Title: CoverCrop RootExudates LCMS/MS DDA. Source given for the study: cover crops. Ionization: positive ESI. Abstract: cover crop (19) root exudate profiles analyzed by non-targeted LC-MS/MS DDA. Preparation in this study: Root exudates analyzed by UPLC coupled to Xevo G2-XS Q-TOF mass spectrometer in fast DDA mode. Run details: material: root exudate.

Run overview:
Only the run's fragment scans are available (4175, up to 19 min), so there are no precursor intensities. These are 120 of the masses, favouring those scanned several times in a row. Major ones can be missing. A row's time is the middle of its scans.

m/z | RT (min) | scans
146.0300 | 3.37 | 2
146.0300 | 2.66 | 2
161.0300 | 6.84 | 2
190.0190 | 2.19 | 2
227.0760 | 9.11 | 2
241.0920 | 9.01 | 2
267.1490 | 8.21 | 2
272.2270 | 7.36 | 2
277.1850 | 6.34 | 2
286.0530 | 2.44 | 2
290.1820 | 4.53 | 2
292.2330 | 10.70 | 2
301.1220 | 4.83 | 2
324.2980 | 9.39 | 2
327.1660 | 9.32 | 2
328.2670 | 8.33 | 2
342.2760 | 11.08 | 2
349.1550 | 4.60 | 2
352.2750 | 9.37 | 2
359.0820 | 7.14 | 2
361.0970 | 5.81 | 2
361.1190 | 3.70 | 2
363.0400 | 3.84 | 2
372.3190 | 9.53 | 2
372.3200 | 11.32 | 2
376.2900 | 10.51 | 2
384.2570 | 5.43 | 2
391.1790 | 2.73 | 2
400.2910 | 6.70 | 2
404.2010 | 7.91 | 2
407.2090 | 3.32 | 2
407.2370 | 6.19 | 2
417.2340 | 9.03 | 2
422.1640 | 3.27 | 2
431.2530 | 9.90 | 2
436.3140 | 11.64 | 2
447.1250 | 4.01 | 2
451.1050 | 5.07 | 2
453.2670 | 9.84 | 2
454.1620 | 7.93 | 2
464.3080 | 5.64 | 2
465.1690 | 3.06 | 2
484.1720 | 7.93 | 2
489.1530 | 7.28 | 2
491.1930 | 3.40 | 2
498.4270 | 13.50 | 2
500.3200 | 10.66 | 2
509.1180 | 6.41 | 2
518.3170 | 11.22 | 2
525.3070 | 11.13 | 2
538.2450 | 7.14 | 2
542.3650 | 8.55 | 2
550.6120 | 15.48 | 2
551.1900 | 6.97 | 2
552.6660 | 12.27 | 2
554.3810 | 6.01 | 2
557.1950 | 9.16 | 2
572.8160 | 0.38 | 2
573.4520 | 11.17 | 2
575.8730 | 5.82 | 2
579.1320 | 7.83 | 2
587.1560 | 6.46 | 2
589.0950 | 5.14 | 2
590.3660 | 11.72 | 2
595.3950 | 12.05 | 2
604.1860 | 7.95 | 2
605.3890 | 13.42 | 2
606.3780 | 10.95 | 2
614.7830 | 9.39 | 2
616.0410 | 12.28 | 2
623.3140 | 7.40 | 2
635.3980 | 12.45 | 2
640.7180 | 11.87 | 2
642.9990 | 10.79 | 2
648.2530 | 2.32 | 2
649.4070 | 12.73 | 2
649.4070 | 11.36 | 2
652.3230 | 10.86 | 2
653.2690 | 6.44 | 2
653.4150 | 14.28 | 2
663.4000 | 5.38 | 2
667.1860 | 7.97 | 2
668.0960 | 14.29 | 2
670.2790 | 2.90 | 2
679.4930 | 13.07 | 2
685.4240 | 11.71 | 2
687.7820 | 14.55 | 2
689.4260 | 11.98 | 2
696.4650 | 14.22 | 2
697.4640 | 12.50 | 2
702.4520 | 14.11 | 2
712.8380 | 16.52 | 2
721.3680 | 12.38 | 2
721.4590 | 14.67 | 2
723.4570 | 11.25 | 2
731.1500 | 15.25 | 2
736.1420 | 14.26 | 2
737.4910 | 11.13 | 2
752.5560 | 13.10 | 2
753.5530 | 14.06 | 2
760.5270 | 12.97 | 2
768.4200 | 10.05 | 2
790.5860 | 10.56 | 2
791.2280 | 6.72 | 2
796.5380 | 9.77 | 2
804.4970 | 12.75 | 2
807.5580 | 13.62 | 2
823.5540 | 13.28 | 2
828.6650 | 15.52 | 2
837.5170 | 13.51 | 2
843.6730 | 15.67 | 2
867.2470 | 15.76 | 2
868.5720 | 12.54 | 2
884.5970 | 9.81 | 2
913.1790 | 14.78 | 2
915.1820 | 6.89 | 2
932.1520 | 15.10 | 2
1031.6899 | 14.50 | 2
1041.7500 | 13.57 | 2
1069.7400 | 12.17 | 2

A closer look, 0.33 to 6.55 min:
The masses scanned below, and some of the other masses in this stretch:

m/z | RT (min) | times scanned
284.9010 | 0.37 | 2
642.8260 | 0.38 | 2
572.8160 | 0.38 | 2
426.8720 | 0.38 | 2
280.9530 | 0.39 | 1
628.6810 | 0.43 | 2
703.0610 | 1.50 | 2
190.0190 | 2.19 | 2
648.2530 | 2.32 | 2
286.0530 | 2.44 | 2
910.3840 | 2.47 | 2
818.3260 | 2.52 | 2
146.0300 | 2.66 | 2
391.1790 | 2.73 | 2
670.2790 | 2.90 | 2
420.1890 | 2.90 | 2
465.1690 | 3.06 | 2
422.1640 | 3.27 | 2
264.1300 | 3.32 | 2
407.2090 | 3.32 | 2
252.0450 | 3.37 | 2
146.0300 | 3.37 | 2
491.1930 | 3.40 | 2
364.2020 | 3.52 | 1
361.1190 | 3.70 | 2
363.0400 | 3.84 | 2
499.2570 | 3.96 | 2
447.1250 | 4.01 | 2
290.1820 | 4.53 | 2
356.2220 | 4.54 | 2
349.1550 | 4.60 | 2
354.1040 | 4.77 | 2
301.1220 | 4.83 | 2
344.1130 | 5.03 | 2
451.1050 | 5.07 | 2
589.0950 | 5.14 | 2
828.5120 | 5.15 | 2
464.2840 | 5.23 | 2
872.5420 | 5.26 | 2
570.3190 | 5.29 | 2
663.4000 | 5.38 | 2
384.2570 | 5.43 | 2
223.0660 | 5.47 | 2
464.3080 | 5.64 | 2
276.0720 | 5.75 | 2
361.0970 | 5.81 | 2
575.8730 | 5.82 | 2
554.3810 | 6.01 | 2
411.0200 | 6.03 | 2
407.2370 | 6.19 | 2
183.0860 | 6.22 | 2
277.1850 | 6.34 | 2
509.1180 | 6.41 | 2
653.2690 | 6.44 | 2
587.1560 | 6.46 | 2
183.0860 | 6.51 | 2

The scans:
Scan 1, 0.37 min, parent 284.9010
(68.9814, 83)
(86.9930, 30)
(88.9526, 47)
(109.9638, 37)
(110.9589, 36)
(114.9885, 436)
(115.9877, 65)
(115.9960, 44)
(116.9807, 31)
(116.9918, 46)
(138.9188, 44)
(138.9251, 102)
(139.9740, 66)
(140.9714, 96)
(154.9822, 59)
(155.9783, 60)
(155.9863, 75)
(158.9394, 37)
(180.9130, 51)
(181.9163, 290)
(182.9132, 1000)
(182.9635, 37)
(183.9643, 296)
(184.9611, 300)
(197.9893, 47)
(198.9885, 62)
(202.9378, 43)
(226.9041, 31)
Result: Likely inorganic or metal-containing ion. (p = 0.80)

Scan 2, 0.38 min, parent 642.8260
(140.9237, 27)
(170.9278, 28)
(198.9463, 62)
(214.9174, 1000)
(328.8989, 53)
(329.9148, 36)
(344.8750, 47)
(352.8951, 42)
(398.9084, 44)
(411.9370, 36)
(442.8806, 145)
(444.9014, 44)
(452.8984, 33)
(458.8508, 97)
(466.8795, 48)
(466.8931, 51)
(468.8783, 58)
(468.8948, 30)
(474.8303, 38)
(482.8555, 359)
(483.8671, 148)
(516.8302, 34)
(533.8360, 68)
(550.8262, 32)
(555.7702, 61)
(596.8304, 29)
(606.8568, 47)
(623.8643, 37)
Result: Likely inorganic or metal-containing ion. (p = 0.65)

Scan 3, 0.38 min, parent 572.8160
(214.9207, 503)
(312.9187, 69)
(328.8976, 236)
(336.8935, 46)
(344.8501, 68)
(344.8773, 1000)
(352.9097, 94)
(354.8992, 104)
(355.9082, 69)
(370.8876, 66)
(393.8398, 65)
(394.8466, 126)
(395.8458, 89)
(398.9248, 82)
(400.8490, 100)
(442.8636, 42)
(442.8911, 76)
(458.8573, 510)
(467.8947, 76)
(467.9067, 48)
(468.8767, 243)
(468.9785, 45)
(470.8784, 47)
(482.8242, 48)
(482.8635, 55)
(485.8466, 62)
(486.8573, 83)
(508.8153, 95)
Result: Likely inorganic or metal-containing ion. (p = 0.65)

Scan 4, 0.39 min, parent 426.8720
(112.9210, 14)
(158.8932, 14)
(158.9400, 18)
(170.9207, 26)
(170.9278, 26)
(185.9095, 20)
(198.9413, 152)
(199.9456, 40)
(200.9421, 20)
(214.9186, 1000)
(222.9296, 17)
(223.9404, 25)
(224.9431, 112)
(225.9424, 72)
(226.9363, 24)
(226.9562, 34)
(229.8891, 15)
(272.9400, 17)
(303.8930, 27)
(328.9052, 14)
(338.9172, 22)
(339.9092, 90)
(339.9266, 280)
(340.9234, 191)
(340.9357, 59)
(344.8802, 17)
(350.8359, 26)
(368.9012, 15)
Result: Likely inorganic or metal-containing ion. A better scan would help confirm this. (p = 0.78)

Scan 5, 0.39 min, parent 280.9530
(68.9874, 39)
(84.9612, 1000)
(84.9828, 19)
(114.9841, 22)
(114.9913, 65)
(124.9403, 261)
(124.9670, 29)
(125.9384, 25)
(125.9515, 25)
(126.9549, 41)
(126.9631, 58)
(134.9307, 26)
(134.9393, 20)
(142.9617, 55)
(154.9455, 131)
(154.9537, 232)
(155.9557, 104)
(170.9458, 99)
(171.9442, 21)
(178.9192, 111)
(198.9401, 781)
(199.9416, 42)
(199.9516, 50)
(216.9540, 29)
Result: Likely inorganic or metal-containing ion. (p = 0.65)

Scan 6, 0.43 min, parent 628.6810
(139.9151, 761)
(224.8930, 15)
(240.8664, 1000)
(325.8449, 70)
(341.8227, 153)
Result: Likely inorganic or metal-containing ion. (p = 0.80)

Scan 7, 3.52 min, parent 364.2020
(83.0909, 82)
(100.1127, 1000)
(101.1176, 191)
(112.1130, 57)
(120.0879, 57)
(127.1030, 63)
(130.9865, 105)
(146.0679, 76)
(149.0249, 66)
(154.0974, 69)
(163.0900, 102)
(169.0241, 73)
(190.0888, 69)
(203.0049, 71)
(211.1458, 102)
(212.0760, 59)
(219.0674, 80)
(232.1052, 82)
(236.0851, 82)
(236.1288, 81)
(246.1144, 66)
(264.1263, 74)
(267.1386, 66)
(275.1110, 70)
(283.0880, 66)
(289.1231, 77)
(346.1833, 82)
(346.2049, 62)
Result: Tentative composition C22H26N3O2+. (p = 0.57).
Annotated peaks:
  289.1231 C20H17O2+ (C2H9N3 lost)
  267.1386 C18H19O2+ (C4H7N3 lost)
  211.1458 C11H19N2O2+
  154.0974 C7H12N3O+
  112.1130 C7H14N+
  100.1127 C6H14N+

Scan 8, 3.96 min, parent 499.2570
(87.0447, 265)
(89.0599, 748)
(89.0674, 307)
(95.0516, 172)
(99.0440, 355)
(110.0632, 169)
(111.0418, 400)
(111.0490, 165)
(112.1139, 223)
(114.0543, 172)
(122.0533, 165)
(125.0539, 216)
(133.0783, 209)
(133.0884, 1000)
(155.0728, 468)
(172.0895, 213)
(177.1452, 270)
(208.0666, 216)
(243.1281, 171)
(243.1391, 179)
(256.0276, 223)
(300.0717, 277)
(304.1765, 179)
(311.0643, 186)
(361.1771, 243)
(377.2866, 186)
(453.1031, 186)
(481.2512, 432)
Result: Tentative composition C22H43O10S+.

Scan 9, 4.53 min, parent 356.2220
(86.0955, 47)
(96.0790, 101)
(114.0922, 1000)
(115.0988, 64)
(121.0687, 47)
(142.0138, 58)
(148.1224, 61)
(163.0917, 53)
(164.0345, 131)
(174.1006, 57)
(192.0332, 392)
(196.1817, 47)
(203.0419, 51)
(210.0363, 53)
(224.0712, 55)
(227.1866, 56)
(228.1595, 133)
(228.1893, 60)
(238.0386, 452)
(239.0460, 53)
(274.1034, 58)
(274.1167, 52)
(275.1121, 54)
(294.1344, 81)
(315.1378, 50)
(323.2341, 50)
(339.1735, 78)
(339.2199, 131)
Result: Tentative composition C22H30NO3+. (p = 0.57).
Annotated peaks:
  228.1595 C12H22NO3+
  164.0345 C8H6NO3+
  114.0922 C6H12NO+
  86.0955 C5H12N+

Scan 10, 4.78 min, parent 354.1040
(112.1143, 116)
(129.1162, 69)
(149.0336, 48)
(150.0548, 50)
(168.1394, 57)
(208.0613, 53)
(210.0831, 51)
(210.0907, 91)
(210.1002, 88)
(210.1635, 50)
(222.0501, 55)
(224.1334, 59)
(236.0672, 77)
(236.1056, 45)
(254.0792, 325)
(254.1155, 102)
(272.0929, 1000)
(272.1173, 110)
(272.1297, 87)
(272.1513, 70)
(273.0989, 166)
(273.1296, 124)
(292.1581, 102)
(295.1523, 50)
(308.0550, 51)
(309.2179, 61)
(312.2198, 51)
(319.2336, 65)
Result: Tentatively nizatidine, CNC(=C[N+](=O)[O-])NCCSCc1csc(CN(C)C)n1 (C12H21N5O2S2, [M+Na]+). (p = 0.62).
Annotated peaks:
  273.1296 C12H18N4NaO2+ (H3NS2 lost)
  254.0792 C11H16N3S2+
  210.0831 C5H16N5S2+
  168.1394 C10H18NO+
  150.0548 C8H8NO2+

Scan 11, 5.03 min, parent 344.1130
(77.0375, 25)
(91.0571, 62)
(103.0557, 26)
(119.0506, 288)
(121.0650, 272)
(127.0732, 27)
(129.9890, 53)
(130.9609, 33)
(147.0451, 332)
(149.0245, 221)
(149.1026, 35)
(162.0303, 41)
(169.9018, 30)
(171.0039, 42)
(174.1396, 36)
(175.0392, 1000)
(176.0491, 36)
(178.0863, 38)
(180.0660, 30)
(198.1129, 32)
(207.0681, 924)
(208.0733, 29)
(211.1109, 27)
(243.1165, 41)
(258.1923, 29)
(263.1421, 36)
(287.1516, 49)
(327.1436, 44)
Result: C18H18NO6+; most likely C18H17NO6 as [M+H]+. No structure assigned. (p = 0.81).
Structure candidates for C18H17NO6 [M+H]+, most likely first:
  Avenanthramide 1s, COc1cc(C=CC(=O)Nc2ccccc2C(=O)O)cc(OC)c1O 10%
  COc1cc(C=CC(=O)NOC(=O)c2ccccc2)cc(OC)c1O 4%
  none of these 86%
Annotated peaks:
  175.0392 C10H7O3+
  149.0245 C8H5O3+
  147.0451 C9H7O2+
  121.0650 C8H9O+
  119.0506 C8H7O+

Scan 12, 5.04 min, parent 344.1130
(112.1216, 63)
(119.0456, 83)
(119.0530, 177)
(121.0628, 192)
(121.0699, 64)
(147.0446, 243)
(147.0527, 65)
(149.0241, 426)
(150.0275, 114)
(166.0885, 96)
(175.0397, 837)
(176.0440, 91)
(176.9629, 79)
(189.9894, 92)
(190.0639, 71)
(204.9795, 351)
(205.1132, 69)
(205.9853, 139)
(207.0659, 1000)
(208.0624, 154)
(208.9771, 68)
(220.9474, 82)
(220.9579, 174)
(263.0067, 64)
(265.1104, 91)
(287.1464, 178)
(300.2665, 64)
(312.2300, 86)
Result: C18H18NO6+; most likely C18H17NO6 as [M+H]+. No structure assigned. (p = 0.78).
Structure candidates for C18H17NO6 [M+H]+, most likely first:
  Avenanthramide 1s, COc1cc(C=CC(=O)Nc2ccccc2C(=O)O)cc(OC)c1O 15%
  COc1cc(C=CC(=O)Nc2ccc(C(=O)O)cc2)cc(OC)c1O 4%
  none of these 81%
Annotated peaks:
  208.0624 C10H10NO4+
  207.0659 C11H11O4+
  190.0639 C14H8N+
  175.0397 C10H7O3+
  149.0241 C8H5O3+
  147.0446 C9H7O2+

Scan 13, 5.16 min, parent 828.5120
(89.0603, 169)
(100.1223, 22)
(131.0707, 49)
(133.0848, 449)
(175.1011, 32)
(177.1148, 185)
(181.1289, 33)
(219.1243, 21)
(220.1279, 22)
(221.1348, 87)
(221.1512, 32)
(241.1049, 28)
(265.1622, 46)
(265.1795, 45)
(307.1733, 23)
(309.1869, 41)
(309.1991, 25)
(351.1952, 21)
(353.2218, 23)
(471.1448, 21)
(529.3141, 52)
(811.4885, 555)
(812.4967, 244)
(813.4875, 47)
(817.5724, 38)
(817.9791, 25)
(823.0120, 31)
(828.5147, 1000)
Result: Tentative composition C36H78NO19+. (p = 0.84). Class: Organooxygen compounds.
Annotated peaks:
  828.5147 precursor
  811.4885 C36H75O19+ (NH3 lost)
  309.1869 C21H25O2+
  307.1733 C14H27O7+
  265.1795 C16H25O3+
  265.1622 C12H25O6+
  241.1049 C12H17O5+
  133.0848 C6H13O3+
  131.0707 C6H11O3+
  89.0603 C4H9O2+

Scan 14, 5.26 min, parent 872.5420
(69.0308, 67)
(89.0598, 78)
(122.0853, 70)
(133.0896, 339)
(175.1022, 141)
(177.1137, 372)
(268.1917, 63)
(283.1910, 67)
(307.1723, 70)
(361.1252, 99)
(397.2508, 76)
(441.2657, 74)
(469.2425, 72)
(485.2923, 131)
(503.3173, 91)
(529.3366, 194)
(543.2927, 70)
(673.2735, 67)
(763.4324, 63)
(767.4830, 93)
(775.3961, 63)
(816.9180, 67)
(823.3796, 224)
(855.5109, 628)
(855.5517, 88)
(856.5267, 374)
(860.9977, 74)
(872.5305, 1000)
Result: Tentative composition C38H82NO20+. A better scan would help confirm this. (p = 0.70).
Annotated peaks:
  855.5109 C38H79O20+ (NH3 lost)
  469.2425 C24H37O9+
  397.2508 C29H33O+
  307.1723 C14H27O7+
  283.1910 C16H27O4+
  268.1917 C15H26NO3+
  177.1137 C8H17O4+
  89.0598 C4H9O2+

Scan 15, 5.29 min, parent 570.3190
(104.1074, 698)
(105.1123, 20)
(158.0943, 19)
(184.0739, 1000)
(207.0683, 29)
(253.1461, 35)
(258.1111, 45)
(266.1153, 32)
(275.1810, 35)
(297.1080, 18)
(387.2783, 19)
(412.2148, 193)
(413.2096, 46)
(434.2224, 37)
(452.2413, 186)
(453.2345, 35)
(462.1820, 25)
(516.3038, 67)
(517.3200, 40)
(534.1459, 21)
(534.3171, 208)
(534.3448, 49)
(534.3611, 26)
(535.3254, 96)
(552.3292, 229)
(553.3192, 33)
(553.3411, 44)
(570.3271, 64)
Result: C29H49NO8P+; most likely C29H48NO8P as [M+H]+. No structure assigned. (p = 0.88).
Annotated peaks:
  516.3038 C26H47NO7P+ (C3H2O lost)
  413.2096 C21H34O6P+
  104.1074 C5H14NO+

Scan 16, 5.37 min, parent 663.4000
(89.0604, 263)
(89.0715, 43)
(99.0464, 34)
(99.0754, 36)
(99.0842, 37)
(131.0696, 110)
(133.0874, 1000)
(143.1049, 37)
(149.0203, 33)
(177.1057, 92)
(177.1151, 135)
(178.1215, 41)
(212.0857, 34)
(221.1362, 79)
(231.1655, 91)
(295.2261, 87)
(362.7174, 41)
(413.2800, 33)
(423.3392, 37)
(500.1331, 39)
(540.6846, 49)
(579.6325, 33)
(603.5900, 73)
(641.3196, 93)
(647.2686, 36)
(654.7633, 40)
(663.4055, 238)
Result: Likely CCCCCCCCCCCCOCCOCCOCCOCCOCCOCCOCCOCCOCCOS(=O)(=O)O or a close isomer (C30H62O13S, [M+H]+). (p = 0.71).
Annotated peaks:
  663.4055 precursor
  295.2261 C18H31O3+
  133.0874 C6H13O3+
  131.0696 C6H11O3+
  89.0604 C4H9O2+

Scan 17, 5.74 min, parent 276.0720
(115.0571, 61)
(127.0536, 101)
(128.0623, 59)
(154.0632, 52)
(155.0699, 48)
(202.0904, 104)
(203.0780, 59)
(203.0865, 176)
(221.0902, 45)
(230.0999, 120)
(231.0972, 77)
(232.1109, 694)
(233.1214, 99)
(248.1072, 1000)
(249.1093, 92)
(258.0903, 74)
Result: Probably not a sample metabolite as such: calcium adduct ion, CaC13H18NOS+. (p = 0.53)

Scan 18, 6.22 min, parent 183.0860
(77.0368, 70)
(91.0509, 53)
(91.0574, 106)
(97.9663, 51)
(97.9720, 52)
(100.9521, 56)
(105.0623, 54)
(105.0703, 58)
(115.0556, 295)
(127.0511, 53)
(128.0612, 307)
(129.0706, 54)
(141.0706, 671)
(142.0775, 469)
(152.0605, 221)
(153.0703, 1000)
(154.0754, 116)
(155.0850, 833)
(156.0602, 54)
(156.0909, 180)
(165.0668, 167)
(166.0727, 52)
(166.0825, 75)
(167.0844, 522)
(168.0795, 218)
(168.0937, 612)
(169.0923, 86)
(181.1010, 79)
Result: Tentative composition C6H15O6+. Much of the strong signal is not assigned to this ion.

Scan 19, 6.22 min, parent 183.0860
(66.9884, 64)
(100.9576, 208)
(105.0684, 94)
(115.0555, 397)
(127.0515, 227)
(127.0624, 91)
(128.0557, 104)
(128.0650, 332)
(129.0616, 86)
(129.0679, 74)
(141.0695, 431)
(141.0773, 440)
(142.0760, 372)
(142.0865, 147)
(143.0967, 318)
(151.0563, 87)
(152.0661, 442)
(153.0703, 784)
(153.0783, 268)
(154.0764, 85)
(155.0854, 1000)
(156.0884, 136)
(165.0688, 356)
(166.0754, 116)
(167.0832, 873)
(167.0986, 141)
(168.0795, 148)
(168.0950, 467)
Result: Tentative composition C6H15O6+. Much of the strong signal is not assigned to this ion.

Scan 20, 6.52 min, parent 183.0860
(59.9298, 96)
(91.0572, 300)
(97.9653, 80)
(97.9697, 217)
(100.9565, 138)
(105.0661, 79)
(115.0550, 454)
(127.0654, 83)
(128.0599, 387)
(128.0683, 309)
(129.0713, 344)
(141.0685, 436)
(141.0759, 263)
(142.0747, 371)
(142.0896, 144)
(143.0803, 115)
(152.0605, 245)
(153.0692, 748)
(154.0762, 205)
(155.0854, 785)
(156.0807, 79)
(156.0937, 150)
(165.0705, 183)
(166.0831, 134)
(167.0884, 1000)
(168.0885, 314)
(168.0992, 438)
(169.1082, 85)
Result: Tentative composition C6H15O6+. Much of the strong signal is not assigned to this ion.

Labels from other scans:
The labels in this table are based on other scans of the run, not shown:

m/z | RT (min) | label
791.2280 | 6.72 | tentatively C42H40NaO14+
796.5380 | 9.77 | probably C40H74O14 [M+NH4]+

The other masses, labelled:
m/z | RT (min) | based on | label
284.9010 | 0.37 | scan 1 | probably an inorganic or metal-containing ion
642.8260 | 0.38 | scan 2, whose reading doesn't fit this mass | unassigned
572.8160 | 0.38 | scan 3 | probably an inorganic or metal-containing ion
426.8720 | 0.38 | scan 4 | probably an inorganic or metal-containing ion
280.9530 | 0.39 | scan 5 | probably an inorganic or metal-containing ion
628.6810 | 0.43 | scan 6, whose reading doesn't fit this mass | unassigned
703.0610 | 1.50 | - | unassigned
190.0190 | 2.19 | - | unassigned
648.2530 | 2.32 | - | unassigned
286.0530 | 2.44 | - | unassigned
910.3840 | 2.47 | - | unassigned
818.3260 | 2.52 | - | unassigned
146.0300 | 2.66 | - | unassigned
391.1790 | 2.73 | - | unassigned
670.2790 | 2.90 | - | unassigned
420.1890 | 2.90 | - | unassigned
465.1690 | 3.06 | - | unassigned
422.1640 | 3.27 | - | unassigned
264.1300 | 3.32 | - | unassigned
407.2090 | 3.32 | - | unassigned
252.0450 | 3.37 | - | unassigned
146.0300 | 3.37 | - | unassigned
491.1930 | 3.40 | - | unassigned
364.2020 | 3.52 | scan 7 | tentatively C22H26N3O2+
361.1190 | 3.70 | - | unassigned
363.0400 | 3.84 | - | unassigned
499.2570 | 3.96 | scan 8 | tentatively C22H43O10S+
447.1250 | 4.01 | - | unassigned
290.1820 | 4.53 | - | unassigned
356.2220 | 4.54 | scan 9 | tentatively C22H30NO3+
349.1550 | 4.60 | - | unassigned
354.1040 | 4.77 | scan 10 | tentatively nizatidine, C12H21N5O2S2 [M+Na]+
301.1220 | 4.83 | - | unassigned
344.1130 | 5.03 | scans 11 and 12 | probably C18H17NO6 [M+H]+
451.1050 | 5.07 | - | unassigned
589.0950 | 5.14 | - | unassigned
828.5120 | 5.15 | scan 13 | tentatively C36H78NO19+
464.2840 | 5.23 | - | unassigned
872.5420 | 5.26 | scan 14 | tentatively C38H82NO20+
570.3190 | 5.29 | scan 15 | probably C29H48NO8P [M+H]+
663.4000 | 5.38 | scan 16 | likely CCCCCCCCCCCCOCCOCCOCCOCCOCCOCCOCCOCCOCCOS(=O)(=O)O or an isomer, C30H62O13S [M+H]+, usually a lab contaminant
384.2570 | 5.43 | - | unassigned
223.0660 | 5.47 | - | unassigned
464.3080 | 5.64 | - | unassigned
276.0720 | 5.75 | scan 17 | probably a calcium adduct ion
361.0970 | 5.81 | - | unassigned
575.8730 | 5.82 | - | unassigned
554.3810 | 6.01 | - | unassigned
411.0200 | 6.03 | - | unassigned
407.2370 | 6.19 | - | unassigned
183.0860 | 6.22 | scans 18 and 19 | tentatively C6H15O6+ (the spectrum may be mixed)
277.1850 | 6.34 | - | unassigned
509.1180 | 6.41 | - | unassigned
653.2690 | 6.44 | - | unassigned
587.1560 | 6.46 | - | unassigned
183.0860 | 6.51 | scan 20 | tentatively C6H15O6+ (the spectrum may be mixed)
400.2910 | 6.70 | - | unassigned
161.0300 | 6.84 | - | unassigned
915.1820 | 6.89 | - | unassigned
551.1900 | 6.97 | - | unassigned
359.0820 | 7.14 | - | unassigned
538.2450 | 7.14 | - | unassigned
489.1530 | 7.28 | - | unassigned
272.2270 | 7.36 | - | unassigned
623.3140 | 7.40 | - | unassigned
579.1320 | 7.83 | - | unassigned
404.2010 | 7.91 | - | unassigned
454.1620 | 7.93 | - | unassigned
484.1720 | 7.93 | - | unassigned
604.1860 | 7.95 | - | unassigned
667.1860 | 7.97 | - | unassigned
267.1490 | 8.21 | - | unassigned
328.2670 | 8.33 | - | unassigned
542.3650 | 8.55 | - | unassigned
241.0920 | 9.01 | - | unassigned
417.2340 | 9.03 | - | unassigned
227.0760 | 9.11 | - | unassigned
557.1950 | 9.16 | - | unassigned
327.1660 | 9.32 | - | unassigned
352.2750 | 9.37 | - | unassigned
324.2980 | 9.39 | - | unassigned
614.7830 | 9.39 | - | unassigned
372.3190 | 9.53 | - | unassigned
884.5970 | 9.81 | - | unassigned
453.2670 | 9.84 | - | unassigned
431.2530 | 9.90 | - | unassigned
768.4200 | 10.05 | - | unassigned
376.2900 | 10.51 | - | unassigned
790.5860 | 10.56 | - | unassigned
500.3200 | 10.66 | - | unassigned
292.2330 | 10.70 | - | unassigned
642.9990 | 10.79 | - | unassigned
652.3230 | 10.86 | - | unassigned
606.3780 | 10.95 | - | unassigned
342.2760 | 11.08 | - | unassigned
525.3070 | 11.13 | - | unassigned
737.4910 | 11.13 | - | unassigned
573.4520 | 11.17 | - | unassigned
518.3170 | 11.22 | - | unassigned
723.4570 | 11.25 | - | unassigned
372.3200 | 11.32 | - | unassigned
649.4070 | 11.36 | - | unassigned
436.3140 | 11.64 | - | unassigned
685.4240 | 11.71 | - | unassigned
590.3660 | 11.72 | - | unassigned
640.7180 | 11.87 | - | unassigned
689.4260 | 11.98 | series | likely an ethoxylated polymer, one of a series 44.026 Da apart in neutral mass
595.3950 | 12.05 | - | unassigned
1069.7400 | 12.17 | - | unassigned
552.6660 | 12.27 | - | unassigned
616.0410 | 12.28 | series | likely an ethoxylated polymer, one of a series 44.026 Da apart in neutral mass
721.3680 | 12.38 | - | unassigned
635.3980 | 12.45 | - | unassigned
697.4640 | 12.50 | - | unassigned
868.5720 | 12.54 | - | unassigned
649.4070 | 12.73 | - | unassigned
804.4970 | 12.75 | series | likely an ethoxylated polymer, one of a series 44.026 Da apart in neutral mass
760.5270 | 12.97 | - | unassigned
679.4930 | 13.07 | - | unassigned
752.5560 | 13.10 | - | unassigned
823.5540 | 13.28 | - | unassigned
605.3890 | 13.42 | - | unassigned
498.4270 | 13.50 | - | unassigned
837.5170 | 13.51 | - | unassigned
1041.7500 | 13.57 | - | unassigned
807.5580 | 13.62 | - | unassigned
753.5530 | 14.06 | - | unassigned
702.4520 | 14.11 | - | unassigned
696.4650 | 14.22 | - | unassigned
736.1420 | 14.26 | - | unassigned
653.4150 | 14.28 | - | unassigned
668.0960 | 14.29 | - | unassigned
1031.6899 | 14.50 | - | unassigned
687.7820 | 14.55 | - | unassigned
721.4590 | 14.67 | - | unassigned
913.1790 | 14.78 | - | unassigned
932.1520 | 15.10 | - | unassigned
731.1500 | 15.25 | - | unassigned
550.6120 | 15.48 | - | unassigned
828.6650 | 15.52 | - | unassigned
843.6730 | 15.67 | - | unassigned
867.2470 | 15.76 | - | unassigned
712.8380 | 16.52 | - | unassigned